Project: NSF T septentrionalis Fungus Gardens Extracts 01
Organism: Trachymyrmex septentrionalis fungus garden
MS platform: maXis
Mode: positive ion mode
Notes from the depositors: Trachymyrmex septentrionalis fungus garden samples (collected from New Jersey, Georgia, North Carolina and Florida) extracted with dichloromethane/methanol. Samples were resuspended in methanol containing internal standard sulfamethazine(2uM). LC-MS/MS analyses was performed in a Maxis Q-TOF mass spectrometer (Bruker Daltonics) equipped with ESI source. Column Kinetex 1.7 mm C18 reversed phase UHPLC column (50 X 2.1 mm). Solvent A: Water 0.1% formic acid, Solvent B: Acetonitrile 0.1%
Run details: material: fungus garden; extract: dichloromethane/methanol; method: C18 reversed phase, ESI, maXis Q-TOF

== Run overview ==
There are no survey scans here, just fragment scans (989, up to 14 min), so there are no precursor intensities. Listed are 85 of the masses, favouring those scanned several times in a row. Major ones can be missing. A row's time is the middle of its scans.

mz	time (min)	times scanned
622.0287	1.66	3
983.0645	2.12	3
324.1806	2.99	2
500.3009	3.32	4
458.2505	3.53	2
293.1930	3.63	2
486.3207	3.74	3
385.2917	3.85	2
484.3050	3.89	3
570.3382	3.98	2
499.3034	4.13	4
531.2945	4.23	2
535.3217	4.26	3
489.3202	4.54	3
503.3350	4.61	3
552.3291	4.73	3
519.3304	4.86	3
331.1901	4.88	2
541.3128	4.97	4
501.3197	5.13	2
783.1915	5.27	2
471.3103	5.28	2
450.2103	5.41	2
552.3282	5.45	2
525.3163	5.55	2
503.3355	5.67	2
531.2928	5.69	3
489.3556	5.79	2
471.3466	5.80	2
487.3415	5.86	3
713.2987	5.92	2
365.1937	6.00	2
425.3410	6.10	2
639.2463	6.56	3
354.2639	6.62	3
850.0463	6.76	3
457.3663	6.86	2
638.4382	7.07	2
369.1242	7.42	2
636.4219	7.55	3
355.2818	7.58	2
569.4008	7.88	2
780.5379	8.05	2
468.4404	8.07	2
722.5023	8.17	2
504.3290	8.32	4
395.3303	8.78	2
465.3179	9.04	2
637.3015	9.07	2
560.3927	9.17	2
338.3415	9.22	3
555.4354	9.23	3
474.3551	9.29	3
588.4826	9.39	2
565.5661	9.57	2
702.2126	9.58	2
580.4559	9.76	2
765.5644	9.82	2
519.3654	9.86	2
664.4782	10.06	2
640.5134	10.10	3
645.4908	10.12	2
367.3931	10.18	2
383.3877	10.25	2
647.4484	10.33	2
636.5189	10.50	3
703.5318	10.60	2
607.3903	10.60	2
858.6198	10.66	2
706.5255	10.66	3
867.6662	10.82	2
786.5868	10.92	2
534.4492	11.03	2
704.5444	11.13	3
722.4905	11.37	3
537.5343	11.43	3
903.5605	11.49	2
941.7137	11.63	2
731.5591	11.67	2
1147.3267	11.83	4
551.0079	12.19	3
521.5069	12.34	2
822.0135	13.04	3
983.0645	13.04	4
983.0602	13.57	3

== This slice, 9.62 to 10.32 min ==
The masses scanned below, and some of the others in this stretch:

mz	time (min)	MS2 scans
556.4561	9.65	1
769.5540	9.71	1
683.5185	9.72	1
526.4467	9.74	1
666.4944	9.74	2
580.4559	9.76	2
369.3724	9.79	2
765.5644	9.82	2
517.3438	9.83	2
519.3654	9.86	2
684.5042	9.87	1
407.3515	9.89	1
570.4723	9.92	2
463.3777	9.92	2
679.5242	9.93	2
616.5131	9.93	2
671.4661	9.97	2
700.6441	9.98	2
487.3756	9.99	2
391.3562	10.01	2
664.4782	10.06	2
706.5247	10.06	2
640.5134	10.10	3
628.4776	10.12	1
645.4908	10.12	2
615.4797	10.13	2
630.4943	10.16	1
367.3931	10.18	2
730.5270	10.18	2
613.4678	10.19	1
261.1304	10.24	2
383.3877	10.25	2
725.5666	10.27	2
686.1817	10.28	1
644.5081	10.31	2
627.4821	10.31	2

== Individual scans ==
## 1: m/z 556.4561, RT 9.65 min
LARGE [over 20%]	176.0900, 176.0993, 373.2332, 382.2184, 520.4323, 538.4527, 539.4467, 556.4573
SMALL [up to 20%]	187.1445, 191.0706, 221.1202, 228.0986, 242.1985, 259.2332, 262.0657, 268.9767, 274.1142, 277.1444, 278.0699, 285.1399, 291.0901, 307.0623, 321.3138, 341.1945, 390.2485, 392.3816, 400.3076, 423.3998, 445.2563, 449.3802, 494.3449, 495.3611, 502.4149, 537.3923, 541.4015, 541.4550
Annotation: Tentative composition C32H62NO6+.

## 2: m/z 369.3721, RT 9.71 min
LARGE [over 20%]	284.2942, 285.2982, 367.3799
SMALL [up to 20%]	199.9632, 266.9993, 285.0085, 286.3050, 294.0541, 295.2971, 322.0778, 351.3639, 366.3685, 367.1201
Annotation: Tentative composition C24H49O2+. Much of the strong signal is not assigned to this ion.

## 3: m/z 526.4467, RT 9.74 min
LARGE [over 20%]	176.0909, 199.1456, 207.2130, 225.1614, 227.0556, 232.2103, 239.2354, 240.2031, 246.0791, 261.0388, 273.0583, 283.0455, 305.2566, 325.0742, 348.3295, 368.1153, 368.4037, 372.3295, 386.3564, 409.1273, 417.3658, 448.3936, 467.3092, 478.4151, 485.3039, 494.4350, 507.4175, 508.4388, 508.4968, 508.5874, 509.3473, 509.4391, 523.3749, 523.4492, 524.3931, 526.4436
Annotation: Tentative composition C31H60NO5+. A better scan would help confirm this.

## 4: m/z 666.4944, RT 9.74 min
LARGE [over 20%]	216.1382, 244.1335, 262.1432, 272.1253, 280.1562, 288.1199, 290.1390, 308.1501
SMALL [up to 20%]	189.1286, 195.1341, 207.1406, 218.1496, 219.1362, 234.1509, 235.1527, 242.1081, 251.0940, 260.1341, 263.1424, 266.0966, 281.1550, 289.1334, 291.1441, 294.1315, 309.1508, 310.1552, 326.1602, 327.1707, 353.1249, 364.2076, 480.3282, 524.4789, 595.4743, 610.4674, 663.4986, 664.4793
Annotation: Tentative composition C38H68NO8+. Another ion of the same compound would help confirm this.
Assigned peaks:
  m/z 216.1382 C14H18NO+
  m/z 244.1335 C15H18NO2+
  m/z 262.1432 C15H20NO3+
  m/z 263.1424 C19H19O+
  m/z 272.1253 C13H20O6+•
  m/z 288.1199 C13H20O7+•
  m/z 290.1390 C16H20NO4+
  m/z 308.1501 C16H22NO5+
  m/z 326.1602 C16H24NO6+
  m/z 610.4674 C35H64NO7+

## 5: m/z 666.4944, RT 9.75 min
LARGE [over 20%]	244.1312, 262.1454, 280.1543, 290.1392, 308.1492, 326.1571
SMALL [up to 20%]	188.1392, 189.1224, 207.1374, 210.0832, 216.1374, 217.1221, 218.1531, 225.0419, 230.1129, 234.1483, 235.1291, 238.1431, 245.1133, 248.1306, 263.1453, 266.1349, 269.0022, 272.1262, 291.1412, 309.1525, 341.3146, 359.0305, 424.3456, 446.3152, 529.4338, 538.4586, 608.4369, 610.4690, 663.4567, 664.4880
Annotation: Tentative composition C38H68NO8+. Another ion of the same compound would help confirm this.
Assigned peaks:
  m/z 207.1374 C13H19O2+
  m/z 216.1374 C14H18NO+
  m/z 217.1221 C14H17O2+
  m/z 218.1531 C14H20NO+
  m/z 234.1483 C14H20NO2+
  m/z 238.1431 C13H20NO3+
  m/z 272.1262 C13H20O6+•
  m/z 280.1543 C15H22NO4+
  m/z 290.1392 C16H20NO4+
  m/z 308.1492 C16H22NO5+
  m/z 610.4690 C35H64NO7+

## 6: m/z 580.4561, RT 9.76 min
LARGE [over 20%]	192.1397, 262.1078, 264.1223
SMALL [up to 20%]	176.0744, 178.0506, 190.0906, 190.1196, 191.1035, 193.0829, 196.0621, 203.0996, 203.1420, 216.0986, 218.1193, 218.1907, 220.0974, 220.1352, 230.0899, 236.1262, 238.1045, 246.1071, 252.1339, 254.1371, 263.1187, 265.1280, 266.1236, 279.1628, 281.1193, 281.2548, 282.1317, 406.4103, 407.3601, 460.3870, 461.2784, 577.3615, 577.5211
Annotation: Tentative composition C34H62NO6+. Another ion of the same compound would help confirm this.
Assigned peaks:
  m/z 220.0974 C12H14NO3+
  m/z 262.1078 C14H16NO4+
  m/z 264.1223 C14H18NO4+

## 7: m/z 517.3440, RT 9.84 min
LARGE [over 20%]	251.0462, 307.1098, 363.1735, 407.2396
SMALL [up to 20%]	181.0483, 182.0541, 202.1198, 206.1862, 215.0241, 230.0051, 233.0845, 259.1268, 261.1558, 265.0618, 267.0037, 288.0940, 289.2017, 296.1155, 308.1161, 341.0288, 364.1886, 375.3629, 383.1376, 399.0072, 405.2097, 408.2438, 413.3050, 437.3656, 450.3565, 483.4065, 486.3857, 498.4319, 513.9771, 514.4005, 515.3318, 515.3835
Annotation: Composition C31H50O4P+; not identified further. A better scan would help confirm this.

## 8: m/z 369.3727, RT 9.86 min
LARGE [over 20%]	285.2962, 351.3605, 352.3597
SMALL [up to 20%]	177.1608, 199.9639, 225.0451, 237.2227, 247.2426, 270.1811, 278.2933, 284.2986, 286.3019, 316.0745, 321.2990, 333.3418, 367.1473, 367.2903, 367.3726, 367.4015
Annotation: Tentative composition C24H49O2+.
Assigned peaks:
  m/z 351.3605 C24H47O+

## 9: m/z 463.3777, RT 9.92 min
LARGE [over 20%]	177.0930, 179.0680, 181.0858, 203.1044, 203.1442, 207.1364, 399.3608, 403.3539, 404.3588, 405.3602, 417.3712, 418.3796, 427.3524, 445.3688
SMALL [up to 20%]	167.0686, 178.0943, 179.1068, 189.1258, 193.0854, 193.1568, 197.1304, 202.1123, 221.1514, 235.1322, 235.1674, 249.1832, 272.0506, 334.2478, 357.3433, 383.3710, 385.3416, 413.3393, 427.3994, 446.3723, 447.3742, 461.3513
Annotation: Composition C29H51O4+; not identified further.

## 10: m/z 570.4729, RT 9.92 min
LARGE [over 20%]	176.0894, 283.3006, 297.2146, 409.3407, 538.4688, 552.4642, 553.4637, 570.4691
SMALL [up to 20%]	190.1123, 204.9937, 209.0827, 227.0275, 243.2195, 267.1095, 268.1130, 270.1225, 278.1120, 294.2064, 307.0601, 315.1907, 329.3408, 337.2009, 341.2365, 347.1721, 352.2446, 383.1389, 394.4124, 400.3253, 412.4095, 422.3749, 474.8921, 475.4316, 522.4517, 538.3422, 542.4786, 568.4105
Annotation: Tentative composition C33H64NO6+.

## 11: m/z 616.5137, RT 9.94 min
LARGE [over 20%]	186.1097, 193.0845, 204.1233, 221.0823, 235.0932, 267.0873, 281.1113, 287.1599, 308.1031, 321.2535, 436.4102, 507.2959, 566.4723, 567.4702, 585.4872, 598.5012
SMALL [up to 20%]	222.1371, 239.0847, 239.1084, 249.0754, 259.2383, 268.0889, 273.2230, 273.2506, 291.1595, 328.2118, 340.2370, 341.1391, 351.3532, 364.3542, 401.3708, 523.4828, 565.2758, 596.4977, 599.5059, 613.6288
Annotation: Tentative composition C35H70NO7+.

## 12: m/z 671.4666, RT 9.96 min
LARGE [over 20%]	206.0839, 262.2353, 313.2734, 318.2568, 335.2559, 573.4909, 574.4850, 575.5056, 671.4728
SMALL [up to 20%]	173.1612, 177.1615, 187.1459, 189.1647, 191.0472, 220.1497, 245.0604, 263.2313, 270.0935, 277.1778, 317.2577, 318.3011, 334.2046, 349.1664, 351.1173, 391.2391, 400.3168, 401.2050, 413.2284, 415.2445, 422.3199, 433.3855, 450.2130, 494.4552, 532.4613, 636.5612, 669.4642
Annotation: Tentative composition C37H68O8P+. A better scan would help confirm this.

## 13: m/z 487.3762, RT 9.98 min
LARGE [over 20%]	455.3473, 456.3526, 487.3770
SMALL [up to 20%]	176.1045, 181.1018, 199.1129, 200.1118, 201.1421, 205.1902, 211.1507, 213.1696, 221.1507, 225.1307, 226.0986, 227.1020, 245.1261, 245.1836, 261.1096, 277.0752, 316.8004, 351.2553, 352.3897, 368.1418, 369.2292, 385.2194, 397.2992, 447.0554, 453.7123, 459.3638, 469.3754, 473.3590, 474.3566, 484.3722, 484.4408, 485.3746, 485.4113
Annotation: Tentative composition C31H51O4+. A better scan would help confirm this. Much of the strong signal is not assigned to this ion.

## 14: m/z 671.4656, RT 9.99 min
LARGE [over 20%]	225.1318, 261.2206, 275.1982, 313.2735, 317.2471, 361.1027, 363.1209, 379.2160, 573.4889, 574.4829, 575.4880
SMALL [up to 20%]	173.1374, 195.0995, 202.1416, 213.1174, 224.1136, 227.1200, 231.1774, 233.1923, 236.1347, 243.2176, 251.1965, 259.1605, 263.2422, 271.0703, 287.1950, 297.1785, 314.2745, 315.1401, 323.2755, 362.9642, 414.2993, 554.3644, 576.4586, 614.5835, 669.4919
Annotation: Probably PA 34:3, C37H67O8P, as [M+H]+.

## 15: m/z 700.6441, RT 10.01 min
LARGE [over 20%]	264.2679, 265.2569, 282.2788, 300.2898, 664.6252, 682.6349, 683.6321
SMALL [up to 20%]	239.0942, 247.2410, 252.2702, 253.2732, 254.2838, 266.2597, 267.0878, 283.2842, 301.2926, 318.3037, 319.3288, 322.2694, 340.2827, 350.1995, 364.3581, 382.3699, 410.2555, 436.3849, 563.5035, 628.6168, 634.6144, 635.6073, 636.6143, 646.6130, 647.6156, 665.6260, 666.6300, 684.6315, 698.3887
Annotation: Likely formula C42H85NO6 ([M+H]+, ion C42H86NO6+). Class: Sphingolipids.
Assigned peaks:
  m/z 264.2679 C18H34N+
  m/z 282.2788 C18H36NO+
  m/z 300.2898 C18H38NO2+
  m/z 340.2827 C20H38NO3+
  m/z 364.3581 C24H46NO+
  m/z 634.6144 C41H80NO3+
  m/z 646.6130 C42H80NO3+
  m/z 664.6252 C42H82NO4+
  m/z 682.6349 C42H84NO5+

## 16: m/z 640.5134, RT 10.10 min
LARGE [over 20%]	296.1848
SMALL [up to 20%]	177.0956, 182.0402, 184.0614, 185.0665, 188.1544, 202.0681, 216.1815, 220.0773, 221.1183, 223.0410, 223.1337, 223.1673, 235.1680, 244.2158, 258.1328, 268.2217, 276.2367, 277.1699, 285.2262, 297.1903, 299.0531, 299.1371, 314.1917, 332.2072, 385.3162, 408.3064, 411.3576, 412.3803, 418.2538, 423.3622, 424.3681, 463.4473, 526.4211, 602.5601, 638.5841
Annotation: Tentative composition C37H70NO7+. A better scan would help confirm this.
Assigned peaks:
  m/z 235.1680 C15H23O2+
  m/z 258.1328 C12H20NO5+
  m/z 296.1848 C16H26NO4+
  m/z 332.2072 C16H30NO6+

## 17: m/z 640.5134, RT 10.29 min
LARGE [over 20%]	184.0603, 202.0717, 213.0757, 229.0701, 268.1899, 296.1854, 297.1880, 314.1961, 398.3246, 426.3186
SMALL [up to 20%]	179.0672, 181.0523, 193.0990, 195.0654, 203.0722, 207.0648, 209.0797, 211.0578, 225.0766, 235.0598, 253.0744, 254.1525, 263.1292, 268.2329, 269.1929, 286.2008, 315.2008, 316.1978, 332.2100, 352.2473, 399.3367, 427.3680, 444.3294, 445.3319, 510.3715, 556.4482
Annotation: Likely formula C37H69NO7 ([M+H]+, ion C37H70NO7+).
Assigned peaks:
  m/z 184.0603 C8H10NO4+
  m/z 195.0654 C10H11O4+
  m/z 202.0717 C8H12NO5+
  m/z 207.0648 C11H11O4+
  m/z 209.0797 C11H13O4+
  m/z 213.0757 C10H13O5+
  m/z 225.0766 C11H13O5+
  m/z 229.0701 C10H13O6+
  m/z 235.0598 C12H11O5+
  m/z 254.1525 C17H20NO+
  m/z 268.1899 C15H26NO3+
  m/z 286.2008 C15H28NO4+
  m/z 296.1854 C16H26NO4+
  m/z 314.1961 C16H28NO5+
  m/z 352.2473 C20H34NO4+
  m/z 398.3246 C23H44NO4+
  m/z 444.3294 C24H46NO6+

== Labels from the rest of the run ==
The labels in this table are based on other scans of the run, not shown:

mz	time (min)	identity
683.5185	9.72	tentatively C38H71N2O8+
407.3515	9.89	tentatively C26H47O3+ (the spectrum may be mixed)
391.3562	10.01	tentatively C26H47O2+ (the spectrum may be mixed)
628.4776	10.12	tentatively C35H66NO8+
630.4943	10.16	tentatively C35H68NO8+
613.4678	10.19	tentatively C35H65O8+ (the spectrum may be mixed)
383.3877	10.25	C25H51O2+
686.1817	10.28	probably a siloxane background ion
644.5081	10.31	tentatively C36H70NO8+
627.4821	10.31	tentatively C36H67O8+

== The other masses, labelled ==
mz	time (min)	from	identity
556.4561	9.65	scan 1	tentatively C32H62NO6+
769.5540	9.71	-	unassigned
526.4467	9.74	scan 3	tentatively C31H60NO5+
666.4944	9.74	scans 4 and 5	tentatively C38H68NO8+
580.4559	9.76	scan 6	tentatively C34H62NO6+
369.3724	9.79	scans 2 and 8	tentatively C24H49O2+ (the spectrum may be mixed)
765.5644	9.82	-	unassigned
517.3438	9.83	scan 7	probably C31H50O4P+
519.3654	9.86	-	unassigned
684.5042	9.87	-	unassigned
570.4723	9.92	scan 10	tentatively C33H64NO6+
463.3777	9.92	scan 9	probably C29H51O4+
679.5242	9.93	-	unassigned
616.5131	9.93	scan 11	tentatively C35H70NO7+
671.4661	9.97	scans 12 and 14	likely PA 34:3, C37H67O8P [M+H]+
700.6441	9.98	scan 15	probably C42H85NO6 [M+H]+
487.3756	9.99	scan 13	tentatively C31H51O4+ (the spectrum may be mixed)
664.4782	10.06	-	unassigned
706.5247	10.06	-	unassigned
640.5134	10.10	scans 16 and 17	probably C37H69NO7 [M+H]+
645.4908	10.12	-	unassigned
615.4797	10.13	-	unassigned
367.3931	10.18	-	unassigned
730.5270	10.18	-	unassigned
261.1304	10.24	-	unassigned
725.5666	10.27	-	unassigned